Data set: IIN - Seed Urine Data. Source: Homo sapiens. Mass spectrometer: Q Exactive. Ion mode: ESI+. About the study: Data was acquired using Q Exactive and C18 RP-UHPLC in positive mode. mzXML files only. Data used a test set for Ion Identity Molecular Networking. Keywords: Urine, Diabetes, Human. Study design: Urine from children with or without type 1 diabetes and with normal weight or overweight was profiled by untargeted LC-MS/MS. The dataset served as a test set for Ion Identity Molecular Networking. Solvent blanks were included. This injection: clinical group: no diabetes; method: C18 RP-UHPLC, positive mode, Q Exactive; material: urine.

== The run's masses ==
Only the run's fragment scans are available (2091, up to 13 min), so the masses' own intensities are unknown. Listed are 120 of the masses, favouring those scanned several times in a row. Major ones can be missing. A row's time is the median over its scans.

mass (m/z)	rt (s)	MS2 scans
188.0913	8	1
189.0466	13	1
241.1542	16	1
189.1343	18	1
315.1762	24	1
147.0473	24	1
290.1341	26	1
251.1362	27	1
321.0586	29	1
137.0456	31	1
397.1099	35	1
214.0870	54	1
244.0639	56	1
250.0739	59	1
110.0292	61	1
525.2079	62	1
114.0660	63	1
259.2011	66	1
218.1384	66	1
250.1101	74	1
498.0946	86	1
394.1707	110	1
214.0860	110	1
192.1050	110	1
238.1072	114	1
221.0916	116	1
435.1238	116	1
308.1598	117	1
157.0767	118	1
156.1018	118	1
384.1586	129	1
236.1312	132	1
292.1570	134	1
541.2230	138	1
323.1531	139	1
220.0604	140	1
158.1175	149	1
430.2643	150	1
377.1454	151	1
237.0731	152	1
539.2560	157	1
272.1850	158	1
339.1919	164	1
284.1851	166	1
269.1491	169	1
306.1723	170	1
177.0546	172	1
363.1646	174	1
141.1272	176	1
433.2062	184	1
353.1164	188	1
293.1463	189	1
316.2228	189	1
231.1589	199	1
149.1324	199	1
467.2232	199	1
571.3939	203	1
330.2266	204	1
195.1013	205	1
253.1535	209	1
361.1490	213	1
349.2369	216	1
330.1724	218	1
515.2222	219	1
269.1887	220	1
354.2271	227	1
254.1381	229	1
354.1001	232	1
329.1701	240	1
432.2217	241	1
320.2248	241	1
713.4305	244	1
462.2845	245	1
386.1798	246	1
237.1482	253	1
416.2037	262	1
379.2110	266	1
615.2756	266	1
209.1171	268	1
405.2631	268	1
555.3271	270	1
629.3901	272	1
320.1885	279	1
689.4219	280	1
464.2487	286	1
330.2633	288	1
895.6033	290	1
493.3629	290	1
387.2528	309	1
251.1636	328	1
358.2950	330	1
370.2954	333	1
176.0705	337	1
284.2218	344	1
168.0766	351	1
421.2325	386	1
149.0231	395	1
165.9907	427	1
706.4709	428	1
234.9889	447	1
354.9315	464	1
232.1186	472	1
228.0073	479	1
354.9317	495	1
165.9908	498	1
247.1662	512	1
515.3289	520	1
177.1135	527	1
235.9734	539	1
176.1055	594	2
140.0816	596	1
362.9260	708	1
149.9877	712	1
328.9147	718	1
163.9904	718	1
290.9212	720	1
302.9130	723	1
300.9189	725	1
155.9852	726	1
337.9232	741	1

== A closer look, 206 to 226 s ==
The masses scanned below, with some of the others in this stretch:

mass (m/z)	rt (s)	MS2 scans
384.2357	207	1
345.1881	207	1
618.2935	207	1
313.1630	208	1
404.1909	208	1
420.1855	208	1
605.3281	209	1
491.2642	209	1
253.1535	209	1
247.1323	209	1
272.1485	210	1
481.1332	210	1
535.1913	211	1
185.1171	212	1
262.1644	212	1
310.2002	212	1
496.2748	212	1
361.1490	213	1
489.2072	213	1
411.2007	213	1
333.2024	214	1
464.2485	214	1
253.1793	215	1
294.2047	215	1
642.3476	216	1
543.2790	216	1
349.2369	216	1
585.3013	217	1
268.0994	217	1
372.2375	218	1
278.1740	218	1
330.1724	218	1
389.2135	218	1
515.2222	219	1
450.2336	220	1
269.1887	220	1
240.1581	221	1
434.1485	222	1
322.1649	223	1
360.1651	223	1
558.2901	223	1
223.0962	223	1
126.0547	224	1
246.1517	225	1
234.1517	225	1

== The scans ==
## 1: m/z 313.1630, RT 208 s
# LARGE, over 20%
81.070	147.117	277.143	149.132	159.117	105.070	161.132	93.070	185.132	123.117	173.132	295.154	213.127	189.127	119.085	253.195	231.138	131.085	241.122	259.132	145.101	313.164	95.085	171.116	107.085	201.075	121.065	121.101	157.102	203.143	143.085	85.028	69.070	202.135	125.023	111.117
C16H25O6+; most likely C16H24O6 as [M+H]+. No structure assigned. Confidence 0.77.
Assigned peaks:
  313.164 = C16H25O6+ precursor
  295.154 = C16H23O5+ (H2O lost)
  277.143 = C16H21O4+ (2 H2O lost)
  259.132 = C16H19O3+ (3 H2O lost)
  241.122 = C16H17O2+
  231.138 = C15H19O2+
  213.127 = C15H17O+
  203.143 = C14H19O+
  202.135 = C14H18O+•
  201.075 = C9H13O5+
  189.127 = C13H17O+
  185.132 = C14H17+
  173.132 = C13H17+
  171.116 = C13H15+
  161.132 = C12H17+
  159.117 = C12H15+
  157.102 = C12H13+
  149.132 = C11H17+
  147.117 = C11H15+
  145.101 = C11H13+
  143.085 = C11H11+
  131.085 = C10H11+
  125.023 = C6H5O3+
  123.117 = C9H15+
  121.101 = C9H13+
  121.065 = C8H9O+
  119.085 = C9H11+
  111.117 = C8H15+
  107.085 = C8H11+
  105.070 = C8H9+
  95.085 = C7H11+
  93.070 = C7H9+
  85.028 = C4H5O2+
  81.070 = C6H9+
  69.070 = C5H9+

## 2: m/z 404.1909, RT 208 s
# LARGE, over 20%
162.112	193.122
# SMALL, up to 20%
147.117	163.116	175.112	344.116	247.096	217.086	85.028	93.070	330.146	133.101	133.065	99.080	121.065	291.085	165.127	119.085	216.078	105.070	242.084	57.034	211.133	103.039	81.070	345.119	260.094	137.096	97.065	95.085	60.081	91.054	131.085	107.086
Composition C18H30NO9+; not identified further. Confidence 0.99.
Assigned peaks:
  291.085 = C15H15O6+
  217.086 = C13H13O3+
  193.122 = C12H17O2+
  175.112 = C12H15O+
  162.112 = C7H16NO3+
  147.117 = C11H15+
  133.101 = C10H13+
  133.065 = C9H9O+
  121.065 = C8H9O+
  99.080 = C6H11O+
  93.070 = C7H9+
  85.028 = C4H5O2+

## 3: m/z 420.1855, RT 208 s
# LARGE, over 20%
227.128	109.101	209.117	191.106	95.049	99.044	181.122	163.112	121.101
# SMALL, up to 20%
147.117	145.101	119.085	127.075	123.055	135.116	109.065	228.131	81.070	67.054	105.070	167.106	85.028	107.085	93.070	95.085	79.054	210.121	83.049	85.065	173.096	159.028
C18H30NO10+; most likely C18H26O10 as [M+NH4]+. No structure assigned. Confidence 0.98.
Assigned peaks:
  227.128 = C12H19O4+
  209.117 = C12H17O3+
  191.106 = C12H15O2+
  181.122 = C11H17O2+
  167.106 = C10H15O2+
  163.112 = C11H15O+
  147.117 = C11H15+
  145.101 = C11H13+
  135.116 = C10H15+
  127.075 = C7H11O2+
  121.101 = C9H13+
  119.085 = C9H11+
  109.101 = C8H13+
  109.065 = C7H9O+
  107.085 = C8H11+
  105.070 = C8H9+
  99.044 = C5H7O2+
  95.085 = C7H11+
  95.049 = C6H7O+
  93.070 = C7H9+
  85.028 = C4H5O2+
  81.070 = C6H9+
  67.054 = C5H7+

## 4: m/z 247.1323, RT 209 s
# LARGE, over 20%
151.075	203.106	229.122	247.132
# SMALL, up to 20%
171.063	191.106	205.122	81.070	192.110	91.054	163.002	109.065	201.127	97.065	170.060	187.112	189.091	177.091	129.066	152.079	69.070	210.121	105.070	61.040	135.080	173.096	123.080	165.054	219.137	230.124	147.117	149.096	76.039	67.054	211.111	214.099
Composition C15H19O3+; not identified further. Confidence 1.00.
Assigned peaks:
  247.132 = C15H19O3+ precursor
  229.122 = C15H17O2+ (H2O lost)
  205.122 = C13H17O2+ (C2H2O lost)
  203.106 = C13H15O2+ (C2H4O lost)
  201.127 = C14H17O+ (CH2O2 lost)
  191.106 = C12H15O2+ (C3H4O lost)
  189.091 = C12H13O2+ (C3H6O lost)
  187.112 = C13H15O+ (C2H4O2 lost)
  151.075 = C9H11O2+ (C6H8O lost)
  109.065 = C7H9O+
  97.065 = C6H9O+
  91.054 = C7H7+
  81.070 = C6H9+

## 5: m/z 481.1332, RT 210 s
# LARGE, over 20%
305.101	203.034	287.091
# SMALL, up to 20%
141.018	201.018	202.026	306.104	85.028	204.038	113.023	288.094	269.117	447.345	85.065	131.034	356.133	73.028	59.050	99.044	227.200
C22H25O12+; most likely C22H24O12 as [M+H]+. No structure assigned. Confidence 0.99.
Assigned peaks:
  305.101 = C16H17O6+
  287.091 = C16H15O5+
  203.034 = C11H7O4+
  141.018 = C6H5O4+
  85.028 = C4H5O2+

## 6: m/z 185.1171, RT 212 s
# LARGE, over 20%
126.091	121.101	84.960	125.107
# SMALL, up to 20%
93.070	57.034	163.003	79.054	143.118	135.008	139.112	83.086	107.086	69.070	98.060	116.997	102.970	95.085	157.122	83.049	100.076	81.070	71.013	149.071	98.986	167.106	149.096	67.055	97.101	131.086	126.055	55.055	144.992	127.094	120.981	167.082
Composition C10H17O3+; not identified further. A better scan would help confirm this. Much of the strong signal is not assigned to this ion.

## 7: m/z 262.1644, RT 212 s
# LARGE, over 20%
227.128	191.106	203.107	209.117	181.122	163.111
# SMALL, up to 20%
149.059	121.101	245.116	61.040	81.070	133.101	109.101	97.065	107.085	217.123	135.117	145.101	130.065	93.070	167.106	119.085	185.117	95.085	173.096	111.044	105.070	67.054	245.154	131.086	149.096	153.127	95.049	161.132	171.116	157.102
C12H24NO5+; most likely C12H20O5 as [M+NH4]+. No structure assigned. Confidence 0.98.
Assigned peaks:
  227.128 = C12H19O4+ (H2O + NH3 lost)
  209.117 = C12H17O3+ (2 H2O + NH3 lost)
  191.106 = C12H15O2+
  185.117 = C10H17O3+ (C2H7NO2 lost)
  181.122 = C11H17O2+
  173.096 = C12H13O+
  167.106 = C10H15O2+
  163.111 = C11H15O+
  153.127 = C10H17O+
  149.096 = C10H13O+
  149.059 = C9H9O2+
  145.101 = C11H13+
  135.117 = C10H15+
  133.101 = C10H13+
  131.086 = C10H11+
  121.101 = C9H13+
  119.085 = C9H11+
  111.044 = C6H7O2+
  109.101 = C8H13+
  107.085 = C8H11+
  105.070 = C8H9+
  97.065 = C6H9O+
  95.085 = C7H11+
  95.049 = C6H7O+
  93.070 = C7H9+
  81.070 = C6H9+
  67.054 = C5H7+

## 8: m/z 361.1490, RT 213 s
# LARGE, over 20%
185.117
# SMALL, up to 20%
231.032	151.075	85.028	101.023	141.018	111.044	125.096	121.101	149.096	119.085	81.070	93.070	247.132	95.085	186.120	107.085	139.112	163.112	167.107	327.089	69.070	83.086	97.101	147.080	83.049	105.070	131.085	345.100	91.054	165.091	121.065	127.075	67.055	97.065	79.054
C16H25O9+; most likely C16H24O9 as [M+H]+. No structure assigned. Confidence 0.83.
Assigned peaks:
  247.132 = C15H19O3+
  185.117 = C10H17O3+
  151.075 = C9H11O2+
  149.096 = C10H13O+
  141.018 = C6H5O4+
  125.096 = C8H13O+
  121.101 = C9H13+
  119.085 = C9H11+
  111.044 = C6H7O2+
  101.023 = C4H5O3+
  95.085 = C7H11+
  93.070 = C7H9+
  85.028 = C4H5O2+
  81.070 = C6H9+

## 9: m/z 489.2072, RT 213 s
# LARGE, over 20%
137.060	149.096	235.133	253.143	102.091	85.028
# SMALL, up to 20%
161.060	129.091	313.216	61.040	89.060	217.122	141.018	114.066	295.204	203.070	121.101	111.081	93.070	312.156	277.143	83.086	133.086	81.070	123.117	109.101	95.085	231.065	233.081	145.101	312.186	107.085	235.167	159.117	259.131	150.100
Fragments with one fitting formula: 149.096 C10H13O+, 129.091 C7H13O2+, 121.101 C9H13+, 111.081 C7H11O+, 102.091 C5H12NO+, 93.070 C7H9+, 89.060 C4H9O2+, 85.028 C4H5O2+. Formula: undetermined. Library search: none.

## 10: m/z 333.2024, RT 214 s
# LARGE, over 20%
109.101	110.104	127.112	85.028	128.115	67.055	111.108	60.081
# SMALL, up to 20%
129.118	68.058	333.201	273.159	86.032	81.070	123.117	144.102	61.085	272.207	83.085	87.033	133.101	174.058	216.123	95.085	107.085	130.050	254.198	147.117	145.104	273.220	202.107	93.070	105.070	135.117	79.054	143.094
Best ion formula, uncertain: C15H29N2O6+. Confidence 0.67.
Assigned peaks:
  333.201 = C15H29N2O6+ precursor
  216.123 = C10H18NO4+
  144.102 = C7H14NO2+
  133.101 = C10H13+
  127.112 = C8H15O+
  123.117 = C9H15+
  109.101 = C8H13+
  85.028 = C4H5O2+
  83.085 = C6H11+
  81.070 = C6H9+
  67.055 = C5H7+
  60.081 = C3H10N+

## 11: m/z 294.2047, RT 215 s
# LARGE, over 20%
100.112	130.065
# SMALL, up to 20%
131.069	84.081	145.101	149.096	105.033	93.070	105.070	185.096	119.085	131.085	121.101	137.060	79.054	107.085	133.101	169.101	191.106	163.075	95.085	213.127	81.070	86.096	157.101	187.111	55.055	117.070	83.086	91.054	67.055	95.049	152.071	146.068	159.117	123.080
Fragments with one fitting formula: 149.096 C10H13O+, 145.101 C11H13+, 133.101 C10H13+, 131.085 C10H11+, 121.101 C9H13+, 119.085 C9H11+, 117.070 C9H9+, 107.085 C8H11+, 105.070 C8H9+, 100.112 C6H14N+, 95.085 C7H11+, 93.070 C7H9+, 91.054 C7H7+, 86.096 C5H12N+, 84.081 C5H10N+, 83.086 C6H11+, 81.070 C6H9+, 79.054 C6H7+, 55.055 C4H7+. Tentative formulas, best first: C17H28NO3+ 0.26. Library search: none.

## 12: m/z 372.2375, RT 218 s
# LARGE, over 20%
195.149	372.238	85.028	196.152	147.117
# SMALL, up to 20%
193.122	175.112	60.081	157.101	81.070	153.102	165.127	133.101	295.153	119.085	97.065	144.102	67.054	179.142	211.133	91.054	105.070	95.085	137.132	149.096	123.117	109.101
Composition C19H34NO6+; not identified further.

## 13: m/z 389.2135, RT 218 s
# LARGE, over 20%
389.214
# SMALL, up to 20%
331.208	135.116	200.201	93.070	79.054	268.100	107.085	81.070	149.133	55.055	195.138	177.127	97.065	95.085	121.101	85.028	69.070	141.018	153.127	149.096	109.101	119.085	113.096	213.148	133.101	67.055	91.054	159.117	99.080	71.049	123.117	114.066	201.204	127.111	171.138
Fragments with one fitting formula: 159.117 C12H15+, 153.127 C10H17O+, 149.133 C11H17+, 149.096 C10H13O+, 135.116 C10H15+, 133.101 C10H13+, 123.117 C9H15+, 121.101 C9H13+, 119.085 C9H11+, 114.066 C4H8N3O+, 113.096 C7H13O+, 109.101 C8H13+, 107.085 C8H11+, 99.080 C6H11O+, 97.065 C6H9O+, 95.085 C7H11+, 93.070 C7H9+, 91.054 C7H7+, 85.028 C4H5O2+, 81.070 C6H9+, 79.054 C6H7+, 71.049 C4H7O+, 69.070 C5H9+, 67.055 C5H7+, 55.055 C4H7+. Tentative formulas, best first: C15H29N6O6+ 0.22. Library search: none.

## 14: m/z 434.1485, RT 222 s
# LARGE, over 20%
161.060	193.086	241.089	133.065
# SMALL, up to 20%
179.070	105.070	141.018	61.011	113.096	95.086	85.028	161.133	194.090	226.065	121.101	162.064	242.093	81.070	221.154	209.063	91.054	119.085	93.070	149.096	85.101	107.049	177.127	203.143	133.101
Fragments with one fitting formula: 105.070 C8H9+. Formula: undetermined. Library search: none.

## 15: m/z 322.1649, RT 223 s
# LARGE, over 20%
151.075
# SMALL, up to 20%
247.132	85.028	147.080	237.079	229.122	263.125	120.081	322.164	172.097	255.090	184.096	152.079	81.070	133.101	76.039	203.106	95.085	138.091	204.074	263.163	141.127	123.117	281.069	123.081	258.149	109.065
Composition C17H24NO5+; not identified further. Confidence 1.00. Class: Carboxylic acids and derivatives.
Assigned peaks:
  322.164 = C17H24NO5+ precursor
  247.132 = C15H19O3+ (C2H5NO2 lost)
  229.122 = C15H17O2+ (C2H7NO3 lost)
  184.096 = C9H14NO3+
  172.097 = C8H14NO3+
  151.075 = C9H11O2+
  147.080 = C10H11O+
  133.101 = C10H13+
  120.081 = C8H10N+
  85.028 = C4H5O2+
  81.070 = C6H9+

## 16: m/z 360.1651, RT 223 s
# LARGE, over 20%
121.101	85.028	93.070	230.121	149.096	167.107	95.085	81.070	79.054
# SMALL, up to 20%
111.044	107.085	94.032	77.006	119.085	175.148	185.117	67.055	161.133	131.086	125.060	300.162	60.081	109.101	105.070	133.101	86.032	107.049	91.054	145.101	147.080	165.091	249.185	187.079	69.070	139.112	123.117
C16H26NO8+; most likely C16H22O8 as [M+NH4]+. No structure assigned. Confidence 0.96.
Assigned peaks:
  185.117 = C10H17O3+
  175.148 = C13H19+
  167.107 = C10H15O2+
  165.091 = C10H13O2+
  161.133 = C12H17+
  149.096 = C10H13O+
  147.080 = C10H11O+
  145.101 = C11H13+
  139.112 = C9H15O+
  133.101 = C10H13+
  131.086 = C10H11+
  125.060 = C7H9O2+
  123.117 = C9H15+
  121.101 = C9H13+
  119.085 = C9H11+
  111.044 = C6H7O2+
  109.101 = C8H13+
  107.085 = C8H11+
  107.049 = C7H7O+
  105.070 = C8H9+
  95.085 = C7H11+
  93.070 = C7H9+
  91.054 = C7H7+
  85.028 = C4H5O2+
  81.070 = C6H9+
  79.054 = C6H7+
  69.070 = C5H9+
  67.055 = C5H7+

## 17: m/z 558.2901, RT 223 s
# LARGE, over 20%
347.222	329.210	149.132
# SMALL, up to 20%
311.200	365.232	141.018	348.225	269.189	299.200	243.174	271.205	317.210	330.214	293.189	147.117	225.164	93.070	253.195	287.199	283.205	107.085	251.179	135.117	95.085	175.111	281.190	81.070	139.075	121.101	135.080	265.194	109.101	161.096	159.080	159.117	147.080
C27H44NO11+; most likely C27H40O11 as [M+NH4]+. No structure assigned. Confidence 0.95.
Possible structures for C27H40O11 [M+NH4]+ (probability):
  CC12CCC(OC3OC(C(=O)O)C(O)C(O)C3O)CC1CCC1C2C(=O)CC2(C)C1CCC2(O)C(=O)CO: 0.30
  CC12CCC(O)CC1CCC1C2C(=O)CC2(C)C1CCC2(O)C(=O)COC1OC(C(=O)O)C(O)C(O)C1O: 0.19
  something else: 0.51
Assigned peaks:
  365.232 = C21H33O5+
  347.222 = C21H31O4+
  329.210 = C21H29O3+
  317.210 = C20H29O3+
  299.200 = C20H27O2+
  293.189 = C21H25O+
  271.205 = C19H27O+
  269.189 = C19H25O+
  253.195 = C19H25+
  243.174 = C17H23O+
  225.164 = C17H21+
  149.132 = C11H17+
  147.117 = C11H15+
  141.018 = C6H5O4+
  93.070 = C7H9+

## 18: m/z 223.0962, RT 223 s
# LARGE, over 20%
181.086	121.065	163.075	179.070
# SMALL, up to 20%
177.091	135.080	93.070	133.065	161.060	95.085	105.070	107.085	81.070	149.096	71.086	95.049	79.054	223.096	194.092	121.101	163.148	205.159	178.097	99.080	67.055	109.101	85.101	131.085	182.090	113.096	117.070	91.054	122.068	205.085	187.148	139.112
Composition C12H15O4+; not identified further. Confidence 1.00.
Assigned peaks:
  223.096 = C12H15O4+ precursor
  181.086 = C10H13O3+ (C2H2O lost)
  179.070 = C10H11O3+ (C2H4O lost)
  177.091 = C11H13O2+ (CH2O2 lost)
  163.075 = C10H11O2+ (C2H4O2 lost)
  161.060 = C10H9O2+ (C2H6O2 lost)
  149.096 = C10H13O+ (C2H2O3 lost)
  135.080 = C9H11O+ (C3H4O3 lost)
  133.065 = C9H9O+ (C3H6O3 lost)
  121.101 = C9H13+
  121.065 = C8H9O+
  109.101 = C8H13+
  107.085 = C8H11+
  105.070 = C8H9+
  99.080 = C6H11O+
  95.085 = C7H11+
  95.049 = C6H7O+
  93.070 = C7H9+
  81.070 = C6H9+
  79.054 = C6H7+
  71.086 = C5H11+
  67.055 = C5H7+

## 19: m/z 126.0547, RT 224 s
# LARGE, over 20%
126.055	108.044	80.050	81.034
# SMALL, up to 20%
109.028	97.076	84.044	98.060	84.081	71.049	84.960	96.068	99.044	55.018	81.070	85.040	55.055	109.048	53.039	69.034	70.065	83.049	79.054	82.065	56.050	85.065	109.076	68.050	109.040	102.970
Composition C6H8NO2+; not identified further. Confidence 0.99.
Assigned peaks:
  126.055 = C6H8NO2+ precursor
  109.028 = C6H5O2+ (NH3 lost)
  108.044 = C6H6NO+ (H2O lost)
  99.044 = C5H7O2+ (HCN lost)
  98.060 = C5H8NO+ (CO lost)
  84.044 = C4H6NO+ (C2H2O lost)
  81.034 = C5H5O+ (CH3NO lost)
  80.050 = C5H6N+ (CH2O2 lost)
  71.049 = C4H7O+ (C2HNO lost)
  55.055 = C4H7+ (C2HNO2 lost)
  55.018 = C3H3O+ (C3H5NO lost)

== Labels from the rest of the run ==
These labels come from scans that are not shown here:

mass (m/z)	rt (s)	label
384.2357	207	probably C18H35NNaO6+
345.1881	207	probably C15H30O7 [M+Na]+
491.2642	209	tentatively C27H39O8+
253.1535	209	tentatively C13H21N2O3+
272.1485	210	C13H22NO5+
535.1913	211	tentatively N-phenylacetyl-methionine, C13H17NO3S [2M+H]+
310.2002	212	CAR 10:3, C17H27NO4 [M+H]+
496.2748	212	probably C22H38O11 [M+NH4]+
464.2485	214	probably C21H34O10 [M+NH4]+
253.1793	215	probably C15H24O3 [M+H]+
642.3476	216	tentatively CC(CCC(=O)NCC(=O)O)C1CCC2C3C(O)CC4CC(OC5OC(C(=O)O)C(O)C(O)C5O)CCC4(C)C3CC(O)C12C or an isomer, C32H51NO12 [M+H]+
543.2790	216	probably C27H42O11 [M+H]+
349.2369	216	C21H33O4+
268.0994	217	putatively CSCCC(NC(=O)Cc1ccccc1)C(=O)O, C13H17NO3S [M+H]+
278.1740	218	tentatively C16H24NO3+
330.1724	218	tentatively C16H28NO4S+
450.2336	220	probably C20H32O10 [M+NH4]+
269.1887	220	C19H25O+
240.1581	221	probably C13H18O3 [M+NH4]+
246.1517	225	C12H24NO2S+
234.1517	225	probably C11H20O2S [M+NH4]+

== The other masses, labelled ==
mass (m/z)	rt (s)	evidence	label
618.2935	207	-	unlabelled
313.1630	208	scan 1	probably C16H24O6 [M+H]+
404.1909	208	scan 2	C18H30NO9+
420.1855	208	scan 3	probably C18H26O10 [M+NH4]+
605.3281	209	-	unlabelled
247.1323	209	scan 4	C15H19O3+
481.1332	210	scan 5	probably C22H24O12 [M+H]+
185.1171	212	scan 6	probably C10H17O3+ (the spectrum may be mixed)
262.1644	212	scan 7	probably C12H20O5 [M+NH4]+
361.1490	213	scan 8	probably C16H24O9 [M+H]+
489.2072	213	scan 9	unlabelled
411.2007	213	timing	probably [M+H-2H2O]+ of the molecule that gives 464.2485 (C21H34O10)
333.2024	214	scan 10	tentatively C15H29N2O6+
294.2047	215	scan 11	unlabelled
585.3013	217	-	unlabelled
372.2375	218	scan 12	probably C19H34NO6+
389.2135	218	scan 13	unlabelled
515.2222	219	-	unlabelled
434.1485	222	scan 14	unlabelled
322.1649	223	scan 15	C17H24NO5+
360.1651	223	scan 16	probably C16H22O8 [M+NH4]+
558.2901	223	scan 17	probably C27H40O11 [M+NH4]+
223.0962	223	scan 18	C12H15O4+
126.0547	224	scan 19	C6H8NO2+

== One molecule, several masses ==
- At 214 s, 2 masses probably come from one molecule, C21H34O10: 464.2485 [M+NH4]+ and 411.2007 [M+H-2H2O]+.